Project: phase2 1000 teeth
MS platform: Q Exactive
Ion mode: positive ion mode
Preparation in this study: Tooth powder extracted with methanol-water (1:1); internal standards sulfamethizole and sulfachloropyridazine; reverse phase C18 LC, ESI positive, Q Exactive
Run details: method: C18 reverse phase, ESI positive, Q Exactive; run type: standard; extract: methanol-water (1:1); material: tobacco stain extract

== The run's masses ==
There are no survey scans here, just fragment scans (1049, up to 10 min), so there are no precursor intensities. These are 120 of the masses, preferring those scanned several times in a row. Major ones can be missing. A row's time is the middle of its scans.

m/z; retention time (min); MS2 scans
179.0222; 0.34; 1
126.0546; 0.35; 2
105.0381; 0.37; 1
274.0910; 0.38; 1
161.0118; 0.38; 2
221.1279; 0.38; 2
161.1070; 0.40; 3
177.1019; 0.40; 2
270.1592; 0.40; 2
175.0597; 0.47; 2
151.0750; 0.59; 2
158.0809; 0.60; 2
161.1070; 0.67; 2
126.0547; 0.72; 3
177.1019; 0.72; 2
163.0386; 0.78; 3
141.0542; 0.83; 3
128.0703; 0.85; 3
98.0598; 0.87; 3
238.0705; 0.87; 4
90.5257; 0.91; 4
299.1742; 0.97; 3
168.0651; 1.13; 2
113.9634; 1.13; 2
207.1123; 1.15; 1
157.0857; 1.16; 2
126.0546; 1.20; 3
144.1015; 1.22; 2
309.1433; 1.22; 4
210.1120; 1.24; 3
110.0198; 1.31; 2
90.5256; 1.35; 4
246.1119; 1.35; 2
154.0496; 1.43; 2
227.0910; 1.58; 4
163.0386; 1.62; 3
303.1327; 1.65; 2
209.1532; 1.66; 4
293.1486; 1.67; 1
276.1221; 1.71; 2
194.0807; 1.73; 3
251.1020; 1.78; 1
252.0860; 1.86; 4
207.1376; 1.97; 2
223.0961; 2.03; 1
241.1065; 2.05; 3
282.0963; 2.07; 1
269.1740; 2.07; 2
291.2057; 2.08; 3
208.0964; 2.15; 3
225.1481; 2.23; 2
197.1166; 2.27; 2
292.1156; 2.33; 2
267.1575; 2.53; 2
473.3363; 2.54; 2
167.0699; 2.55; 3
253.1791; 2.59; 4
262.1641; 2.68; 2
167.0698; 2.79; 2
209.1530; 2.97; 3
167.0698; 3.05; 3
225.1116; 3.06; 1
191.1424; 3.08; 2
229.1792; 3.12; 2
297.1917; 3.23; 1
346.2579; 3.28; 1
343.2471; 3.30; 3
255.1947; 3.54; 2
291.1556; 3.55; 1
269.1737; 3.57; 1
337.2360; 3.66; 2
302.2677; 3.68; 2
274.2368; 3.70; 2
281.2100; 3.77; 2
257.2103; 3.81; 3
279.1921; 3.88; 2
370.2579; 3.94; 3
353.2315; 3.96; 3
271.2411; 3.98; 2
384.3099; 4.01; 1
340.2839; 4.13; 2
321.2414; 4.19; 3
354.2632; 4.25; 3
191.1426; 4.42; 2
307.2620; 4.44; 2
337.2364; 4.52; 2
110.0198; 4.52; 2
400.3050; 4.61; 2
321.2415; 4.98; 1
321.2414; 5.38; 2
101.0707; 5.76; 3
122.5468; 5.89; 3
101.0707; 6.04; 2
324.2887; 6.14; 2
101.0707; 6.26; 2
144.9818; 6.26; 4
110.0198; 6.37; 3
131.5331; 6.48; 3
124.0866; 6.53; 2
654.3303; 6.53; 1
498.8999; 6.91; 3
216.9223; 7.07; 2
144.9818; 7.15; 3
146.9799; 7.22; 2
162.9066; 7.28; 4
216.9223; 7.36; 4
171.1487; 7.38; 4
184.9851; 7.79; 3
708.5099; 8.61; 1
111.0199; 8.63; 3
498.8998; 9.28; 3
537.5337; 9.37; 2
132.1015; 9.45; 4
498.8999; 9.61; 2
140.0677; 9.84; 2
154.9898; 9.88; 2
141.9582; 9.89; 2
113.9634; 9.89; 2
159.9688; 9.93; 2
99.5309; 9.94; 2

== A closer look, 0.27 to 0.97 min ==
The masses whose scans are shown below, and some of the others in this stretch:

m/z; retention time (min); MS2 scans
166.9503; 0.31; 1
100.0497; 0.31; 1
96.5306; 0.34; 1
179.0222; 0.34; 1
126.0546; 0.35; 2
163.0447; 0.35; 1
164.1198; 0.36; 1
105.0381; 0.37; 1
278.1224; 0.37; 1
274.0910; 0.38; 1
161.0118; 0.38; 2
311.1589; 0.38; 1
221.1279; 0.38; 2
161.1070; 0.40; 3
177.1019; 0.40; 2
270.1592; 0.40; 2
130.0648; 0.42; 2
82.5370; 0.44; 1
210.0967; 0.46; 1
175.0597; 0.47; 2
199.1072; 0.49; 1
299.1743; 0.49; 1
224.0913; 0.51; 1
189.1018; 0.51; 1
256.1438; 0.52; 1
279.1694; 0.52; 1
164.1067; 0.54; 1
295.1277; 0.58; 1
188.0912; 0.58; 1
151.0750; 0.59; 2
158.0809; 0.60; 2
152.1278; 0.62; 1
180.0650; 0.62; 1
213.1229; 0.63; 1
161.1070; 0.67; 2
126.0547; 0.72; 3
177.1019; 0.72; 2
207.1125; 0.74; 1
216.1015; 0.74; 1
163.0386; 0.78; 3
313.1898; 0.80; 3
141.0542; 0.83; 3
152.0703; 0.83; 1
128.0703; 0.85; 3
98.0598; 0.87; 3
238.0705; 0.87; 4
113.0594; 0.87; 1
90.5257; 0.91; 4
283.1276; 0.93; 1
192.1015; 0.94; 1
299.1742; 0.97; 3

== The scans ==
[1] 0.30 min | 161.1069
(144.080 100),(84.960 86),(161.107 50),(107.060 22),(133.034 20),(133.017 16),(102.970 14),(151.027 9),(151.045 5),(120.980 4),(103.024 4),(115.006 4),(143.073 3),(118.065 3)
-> The ion is C10H13N2+. Possibly formed in the source.

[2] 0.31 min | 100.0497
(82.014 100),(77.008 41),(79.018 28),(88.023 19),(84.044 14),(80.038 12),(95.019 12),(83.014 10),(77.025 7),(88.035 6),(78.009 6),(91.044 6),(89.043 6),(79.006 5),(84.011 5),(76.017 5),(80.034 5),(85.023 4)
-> No annotation.

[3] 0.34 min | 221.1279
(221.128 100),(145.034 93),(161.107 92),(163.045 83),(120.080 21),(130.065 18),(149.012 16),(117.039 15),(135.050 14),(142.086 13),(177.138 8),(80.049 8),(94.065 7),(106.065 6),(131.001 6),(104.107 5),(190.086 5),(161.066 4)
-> C12H17N2O2+; most likely C12H16N2O2 as [M+H]+. No structure assigned.

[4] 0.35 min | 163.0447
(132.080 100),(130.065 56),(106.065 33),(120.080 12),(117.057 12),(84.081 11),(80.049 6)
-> Low-mass fragments fit 130.065 C9H8N+. Possible markers: 130.065 (indole methylene).

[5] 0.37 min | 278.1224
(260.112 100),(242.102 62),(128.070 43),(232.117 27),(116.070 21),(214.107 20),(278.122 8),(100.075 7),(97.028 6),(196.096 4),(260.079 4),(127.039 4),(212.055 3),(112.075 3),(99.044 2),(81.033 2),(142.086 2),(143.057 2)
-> C11H20NO7+; most likely C11H19NO7 as [M+H]+. No structure assigned. Estimated probability 0.97.
Possible structures for C11H19NO7 [M+H]+ (probability): 0.27 N-(1-Deoxy-1-fructosyl)proline, O=C(O)C1CCCN1CC1(O)OC(CO)C(O)C1O; 0.16 O=C(O)C1CCCN1CC1(O)OCC(O)C(O)C1O; 0.04 O=C(OCC1OC(O)C(O)C(O)C1O)C1CCCN1; 0.04 O=CC(O)C(O)C(O)C(O)CN1CCCC1C(=O)O (in silico); 0.49 not listed
Assigned peaks: 278.122 precursor; 260.112 C11H18NO6+; 242.102 C11H16NO5+; 232.117 C10H18NO5+; 214.107 C10H16NO4+; 196.096 C10H14NO3+; 128.070 C6H10NO2+; 116.070 C5H10NO2+; 100.075 C5H10NO+; 97.028 C5H5O2+

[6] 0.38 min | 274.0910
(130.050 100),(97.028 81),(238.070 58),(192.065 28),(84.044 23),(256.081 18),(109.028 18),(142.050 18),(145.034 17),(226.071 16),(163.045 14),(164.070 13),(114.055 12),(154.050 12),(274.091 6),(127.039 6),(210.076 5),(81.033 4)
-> The ion is C11H16NO7+. Estimated probability 0.99. Class: Carboxylic acids and derivatives.
Possible structures for C11H17NO8 [M+H-H2O]+ (probability): 0.12 N-Fructosyl pyroglutamate, O=C(O)C1CCC(=O)N1CC1(O)OC(CO)C(O)C1O; 0.07 O=C(O)C1CCC(=O)N1CC1(O)OCC(O)C(O)C1O; 0.04 O=C(CN1C(=O)CCC1C(=O)O)C(O)C(O)C(O)CO; 0.77 not listed
Assigned peaks: 274.091 precursor; 256.081 C11H14NO6+; 238.070 C11H12NO5+; 226.071 C10H12NO5+; 210.076 C10H12NO4+; 192.065 C10H10NO3+; 164.070 C9H10NO2+; 154.050 C7H8NO3+; 142.050 C6H8NO3+; 130.050 C5H8NO3+; 127.039 C6H7O3+; 114.055 C5H8NO2+; 109.028 C6H5O2+; 97.028 C5H5O2+; 84.044 C4H6NO+

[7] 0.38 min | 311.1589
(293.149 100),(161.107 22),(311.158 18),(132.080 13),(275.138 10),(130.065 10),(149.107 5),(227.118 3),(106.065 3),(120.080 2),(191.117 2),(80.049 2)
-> C15H23N2O5+; most likely C15H22N2O5 as [M+H]+. No structure assigned. Estimated probability 0.84.
Possible structures for C15H22N2O5 [M+H]+ (probability): 0.13 CN(C)c1ccc(C=NC2C(O)OC(CO)C(O)C2O)cc1; 0.04 OC1COC(O)(CN2CCCC2c2cccnc2)C(O)C1O; 0.83 not listed
Assigned peaks: 311.158 precursor; 293.149 C15H21N2O4+; 275.138 C15H19N2O3+; 161.107 C10H13N2+; 149.107 C9H13N2+; 132.080 C9H10N+; 130.065 C9H8N+

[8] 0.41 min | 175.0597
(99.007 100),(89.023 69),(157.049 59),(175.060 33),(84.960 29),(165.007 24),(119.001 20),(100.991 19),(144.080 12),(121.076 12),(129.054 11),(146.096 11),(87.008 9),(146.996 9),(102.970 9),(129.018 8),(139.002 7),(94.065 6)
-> The ion is C7H11O5+. Estimated probability 0.99.
Possible structures for C7H10O5 [M+H]+ (probability): 0.15 2-hydroxy-4-oxo-4-prop-2-enoxybutanoic acid, C=CCOC(=O)CC(O)C(=O)O; 0.04 2-[(4S)-2,2-dimethyl-5-oxo-1,3-dioxolan-4-yl]acetic acid, CC1(C)OC(=O)C(CC(=O)O)O1; 0.81 not listed
Assigned peaks: 175.060 precursor; 157.049 C7H9O4+; 129.054 C6H9O3+; 129.018 C5H5O4+; 99.007 C4H3O3+; 89.023 C3H5O3+; 87.008 C3H3O3+

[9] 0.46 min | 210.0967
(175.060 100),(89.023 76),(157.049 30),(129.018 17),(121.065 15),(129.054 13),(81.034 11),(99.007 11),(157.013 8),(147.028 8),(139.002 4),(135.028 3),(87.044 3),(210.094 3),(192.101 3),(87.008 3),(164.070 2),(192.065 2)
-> C7H16NO6+; most likely C7H12O6 as [M+NH4]+. No structure assigned. Estimated probability 0.98.
Assigned peaks: 210.094 precursor; 175.060 C7H11O5+; 157.049 C7H9O4+; 147.028 C5H7O5+; 129.054 C6H9O3+; 129.018 C5H5O4+; 99.007 C4H3O3+; 89.023 C3H5O3+; 81.034 C5H5O+

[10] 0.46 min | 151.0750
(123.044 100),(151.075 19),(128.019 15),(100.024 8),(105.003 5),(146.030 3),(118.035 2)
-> Tentative composition C9H11O2+. This spectrum alone may not be enough to confirm it. Estimated probability 0.77.
Assigned peaks: 151.075 precursor; 123.044 C7H7O2+

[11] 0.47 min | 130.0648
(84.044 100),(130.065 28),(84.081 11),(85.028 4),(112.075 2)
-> Tentative composition C9H8N+. Possibly formed in the source. Some main peaks are unassigned, so the spectrum may be mixed.

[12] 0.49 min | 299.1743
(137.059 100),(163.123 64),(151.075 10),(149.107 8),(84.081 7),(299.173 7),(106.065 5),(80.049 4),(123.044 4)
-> The ion is C18H23N2O2+. Estimated probability 0.92. Class: Phenols.
Assigned peaks: 299.173 precursor; 163.123 C10H15N2+; 151.075 C9H11O2+; 149.107 C9H13N2+; 137.059 C8H9O2+; 106.065 C7H8N+; 84.081 C5H10N+; 80.049 C5H6N+

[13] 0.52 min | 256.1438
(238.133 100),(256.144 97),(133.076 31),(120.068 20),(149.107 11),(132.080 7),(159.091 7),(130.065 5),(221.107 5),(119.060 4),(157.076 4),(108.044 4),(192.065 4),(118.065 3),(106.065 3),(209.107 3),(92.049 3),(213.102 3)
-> C15H18N3O+; most likely C15H17N3O as [M+H]+. No structure assigned. Estimated probability 0.99.
Assigned peaks: 256.144 precursor; 238.133 C15H16N3+; 221.107 C15H13N2+; 159.091 C10H11N2+; 149.107 C9H13N2+; 133.076 C8H9N2+; 132.080 C9H10N+; 130.065 C9H8N+; 120.068 C7H8N2+•

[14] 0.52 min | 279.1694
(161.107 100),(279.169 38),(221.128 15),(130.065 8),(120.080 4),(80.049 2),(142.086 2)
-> Tentative composition C15H23N2O3+. Estimated probability 0.73.
Assigned peaks: 279.169 precursor; 221.128 C12H17N2O2+; 161.107 C10H13N2+; 130.065 C9H8N+

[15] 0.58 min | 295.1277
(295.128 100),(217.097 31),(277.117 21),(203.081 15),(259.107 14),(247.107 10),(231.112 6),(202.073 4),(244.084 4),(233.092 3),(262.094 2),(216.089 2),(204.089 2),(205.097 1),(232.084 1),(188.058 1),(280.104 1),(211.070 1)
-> C14H19N2O5+; most likely C14H18N2O5 as [M+H]+. No structure assigned. Estimated probability 0.85.
Assigned peaks: 295.128 precursor; 277.117 C14H17N2O4+; 259.107 C14H15N2O3+; 247.107 C13H15N2O3+; 244.084 C13H12N2O3+•; 233.092 C12H13N2O3+; 231.112 C13H15N2O2+; 217.097 C12H13N2O2+; 203.081 C11H11N2O2+; 202.073 C11H10N2O2+•

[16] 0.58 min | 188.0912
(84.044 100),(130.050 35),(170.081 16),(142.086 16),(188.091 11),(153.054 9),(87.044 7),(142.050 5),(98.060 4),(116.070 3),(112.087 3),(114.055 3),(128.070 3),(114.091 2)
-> C8H14NO4+; most likely C8H13NO4 as [M+H]+. No structure assigned. Estimated probability 0.87.
Assigned peaks: 188.091 precursor; 170.081 C8H12NO3+; 153.054 C8H9O3+; 142.086 C7H12NO2+; 142.050 C6H8NO3+; 130.050 C5H8NO3+; 98.060 C5H8NO+; 87.044 C4H7O2+; 84.044 C4H6NO+

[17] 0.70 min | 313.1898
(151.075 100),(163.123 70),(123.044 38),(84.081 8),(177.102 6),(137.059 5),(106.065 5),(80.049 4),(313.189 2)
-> The ion is C19H25N2O2+. Estimated probability 0.91.
Assigned peaks: 313.189 precursor; 177.102 C10H13N2O+; 163.123 C10H15N2+; 151.075 C9H11O2+; 137.059 C8H9O2+; 123.044 C7H7O2+; 106.065 C7H8N+; 84.081 C5H10N+

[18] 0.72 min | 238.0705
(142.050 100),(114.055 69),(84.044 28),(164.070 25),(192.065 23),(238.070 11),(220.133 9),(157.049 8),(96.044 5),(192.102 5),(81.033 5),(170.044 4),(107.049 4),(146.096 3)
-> [M+H]+ of C11H11NO5; best candidate, uncertain: O=C(CN1C(=O)CCC1C(=O)O)c1ccco1. Estimated probability 0.68. Class: Carboxylic acids and derivatives.
Possible structures for C11H11NO5 [M+H]+ (probability): 0.68 O=C(CN1C(=O)CCC1C(=O)O)c1ccco1; 0.32 not listed
Assigned peaks: 238.070 precursor; 192.065 C10H10NO3+; 170.044 C7H8NO4+; 164.070 C9H10NO2+; 157.049 C7H9O4+; 142.050 C6H8NO3+; 114.055 C5H8NO2+; 96.044 C5H6NO+; 84.044 C4H6NO+; 81.033 C5H5O+

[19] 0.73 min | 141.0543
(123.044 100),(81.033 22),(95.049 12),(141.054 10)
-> C7H9O3+; most likely C7H8O3 as [M+H]+. No structure assigned. Estimated probability 0.92.
Possible structures for C7H8O3 [M+H]+ (probability): 0.07 2-(2-oxopropyl)-2H-furan-5-one, CC(=O)CC1C=CC(=O)O1; 0.05 4-(2-oxopropyl)-2H-furan-5-one, CC(=O)CC1=CCOC1=O; 0.04 1-acetyl-3-oxabicyclo[3.1.0]hexan-2-one, CC(=O)C12CC1COC2=O; 0.03 5-acetyl-5-methylfuran-2-one, CC(=O)C1(C)C=CC(=O)O1; 0.03 4-acetyl-2,3-dihydropyran-6-one, CC(=O)C1=CC(=O)OCC1; 0.78 not listed
Assigned peaks: 141.054 precursor; 123.044 C7H7O2+; 95.049 C6H7O+; 81.033 C5H5O+

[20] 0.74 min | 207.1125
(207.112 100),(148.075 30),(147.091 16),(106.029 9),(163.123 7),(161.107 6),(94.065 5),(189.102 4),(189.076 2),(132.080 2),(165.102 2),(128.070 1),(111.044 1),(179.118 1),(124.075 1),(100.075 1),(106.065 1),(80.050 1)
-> C11H15N2O2+; most likely C11H14N2O2 as [M+H]+. No structure assigned. Estimated probability 0.94. Class: Organooxygen compounds.
Possible structures for C11H14N2O2 [M+H]+ (probability): 0.14 N-(4-oxo-4-pyridin-3-ylbutyl)acetamide, CC(=O)NCCCC(=O)c1cccnc1 (in silico); 0.06 N-methyl-N-(4-oxo-4-pyridin-3-ylbutyl)formamide, CN(C=O)CCCC(=O)c1cccnc1; 0.80 not listed
Assigned peaks: 207.112 precursor; 189.102 C11H13N2O+; 179.118 C10H15N2O+; 165.102 C9H13N2O+; 163.123 C10H15N2+; 161.107 C10H13N2+; 148.075 C9H10NO+; 147.091 C9H11N2+; 132.080 C9H10N+; 128.070 C6H10NO2+; 111.044 C6H7O2+; 106.029 C6H4NO+; 94.065 C6H8N+

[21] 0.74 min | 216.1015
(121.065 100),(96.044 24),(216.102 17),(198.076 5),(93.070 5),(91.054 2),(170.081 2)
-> C13H14NO2+; most likely C13H13NO2 as [M+H]+. No structure assigned. Estimated probability 0.78.
Possible structures for C13H14NO2 [M]+ (probability): 0.19 Oc1ccc(CC[n+]2cccc(O)c2)cc1 (in silico); 0.81 not listed
Assigned peaks: 216.102 precursor; 121.065 C8H9O+; 96.044 C5H6NO+; 93.070 C7H9+

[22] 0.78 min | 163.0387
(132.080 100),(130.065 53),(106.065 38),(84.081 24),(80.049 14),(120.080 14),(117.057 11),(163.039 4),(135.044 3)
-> Low-mass fragments fit 84.081 C5H10N+. Possible markers: 84.081 (lysine or pipecolate immonium).

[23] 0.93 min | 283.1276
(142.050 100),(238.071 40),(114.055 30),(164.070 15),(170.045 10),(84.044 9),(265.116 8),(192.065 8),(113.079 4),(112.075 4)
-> Mass differences fit C2H7N to 238.071. Ranked ion formulas (unconfirmed): C13H19N2O5+, score 0.90. The first would be C13H18N2O5 as [M+H]+. If C13H19N2O5+: peaks explained: 238.071 C11H12NO5+, 192.065 C10H10NO3+, 170.045 C7H8NO4+, 164.070 C9H10NO2+, 142.050 C6H8NO3+, 114.055 C5H8NO2+, 84.044 C4H6NO+.

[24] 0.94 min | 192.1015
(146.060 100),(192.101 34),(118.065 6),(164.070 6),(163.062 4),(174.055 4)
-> The ion is C11H14NO2+. Estimated probability 0.93.
Assigned peaks: 192.101 precursor; 164.070 C9H10NO2+; 146.060 C9H8NO+; 118.065 C8H8N+

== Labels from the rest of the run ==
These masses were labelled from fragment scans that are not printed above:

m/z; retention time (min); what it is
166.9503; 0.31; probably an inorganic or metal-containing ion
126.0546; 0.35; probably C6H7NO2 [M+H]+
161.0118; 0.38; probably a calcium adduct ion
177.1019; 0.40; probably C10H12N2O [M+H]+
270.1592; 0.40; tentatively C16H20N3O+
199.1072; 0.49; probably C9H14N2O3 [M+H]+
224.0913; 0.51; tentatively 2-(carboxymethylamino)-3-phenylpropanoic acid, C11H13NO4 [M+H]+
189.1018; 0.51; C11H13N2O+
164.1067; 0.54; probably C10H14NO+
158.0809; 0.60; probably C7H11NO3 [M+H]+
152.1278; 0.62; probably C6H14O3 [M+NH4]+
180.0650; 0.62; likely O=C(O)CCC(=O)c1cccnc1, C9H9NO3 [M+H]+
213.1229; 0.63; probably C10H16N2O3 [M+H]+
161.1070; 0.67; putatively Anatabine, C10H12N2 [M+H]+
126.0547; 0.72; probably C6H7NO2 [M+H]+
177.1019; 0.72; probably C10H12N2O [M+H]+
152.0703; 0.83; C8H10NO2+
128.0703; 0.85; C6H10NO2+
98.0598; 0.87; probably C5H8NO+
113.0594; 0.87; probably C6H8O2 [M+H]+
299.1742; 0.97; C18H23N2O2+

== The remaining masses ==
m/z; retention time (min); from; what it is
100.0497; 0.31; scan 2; unknown
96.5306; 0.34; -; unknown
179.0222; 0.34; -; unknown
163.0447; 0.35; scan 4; unknown
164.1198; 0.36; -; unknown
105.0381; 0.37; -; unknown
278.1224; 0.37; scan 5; probably C11H19NO7 [M+H]+
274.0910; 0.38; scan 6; C11H16NO7+
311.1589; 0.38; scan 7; probably C15H22N2O5 [M+H]+
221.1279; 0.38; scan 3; probably C12H16N2O2 [M+H]+
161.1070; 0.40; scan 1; probably C10H13N2+
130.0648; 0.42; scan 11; tentatively C9H8N+ (the spectrum may be mixed)
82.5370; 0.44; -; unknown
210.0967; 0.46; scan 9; probably C7H12O6 [M+NH4]+
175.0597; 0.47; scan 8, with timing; probably [M+H-H2O]+ of the molecule that gives 210.0967 (C7H12O6)
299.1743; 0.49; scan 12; C18H23N2O2+
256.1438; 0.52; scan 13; probably C15H17N3O [M+H]+
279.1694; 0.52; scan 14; tentatively C15H23N2O3+
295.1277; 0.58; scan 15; probably C14H18N2O5 [M+H]+
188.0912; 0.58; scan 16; probably C8H13NO4 [M+H]+
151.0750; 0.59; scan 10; tentatively C9H11O2+
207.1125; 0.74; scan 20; probably C11H14N2O2 [M+H]+
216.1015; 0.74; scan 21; probably C13H13NO2 [M+H]+
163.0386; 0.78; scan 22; unknown
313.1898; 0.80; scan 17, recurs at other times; C19H25N2O2+ (perhaps background, or a peak's tail)
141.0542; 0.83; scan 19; probably C7H8O3 [M+H]+
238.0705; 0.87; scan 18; tentatively O=C(CN1C(=O)CCC1C(=O)O)c1ccco1, C11H11NO5 [M+H]+
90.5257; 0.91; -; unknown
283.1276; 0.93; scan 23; unknown
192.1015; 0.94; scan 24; C11H14NO2+

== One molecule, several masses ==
- At 0.46 min, 2 masses probably come from one molecule, C7H12O6: 210.0967 [M+NH4]+ and 175.0597 [M+H-H2O]+.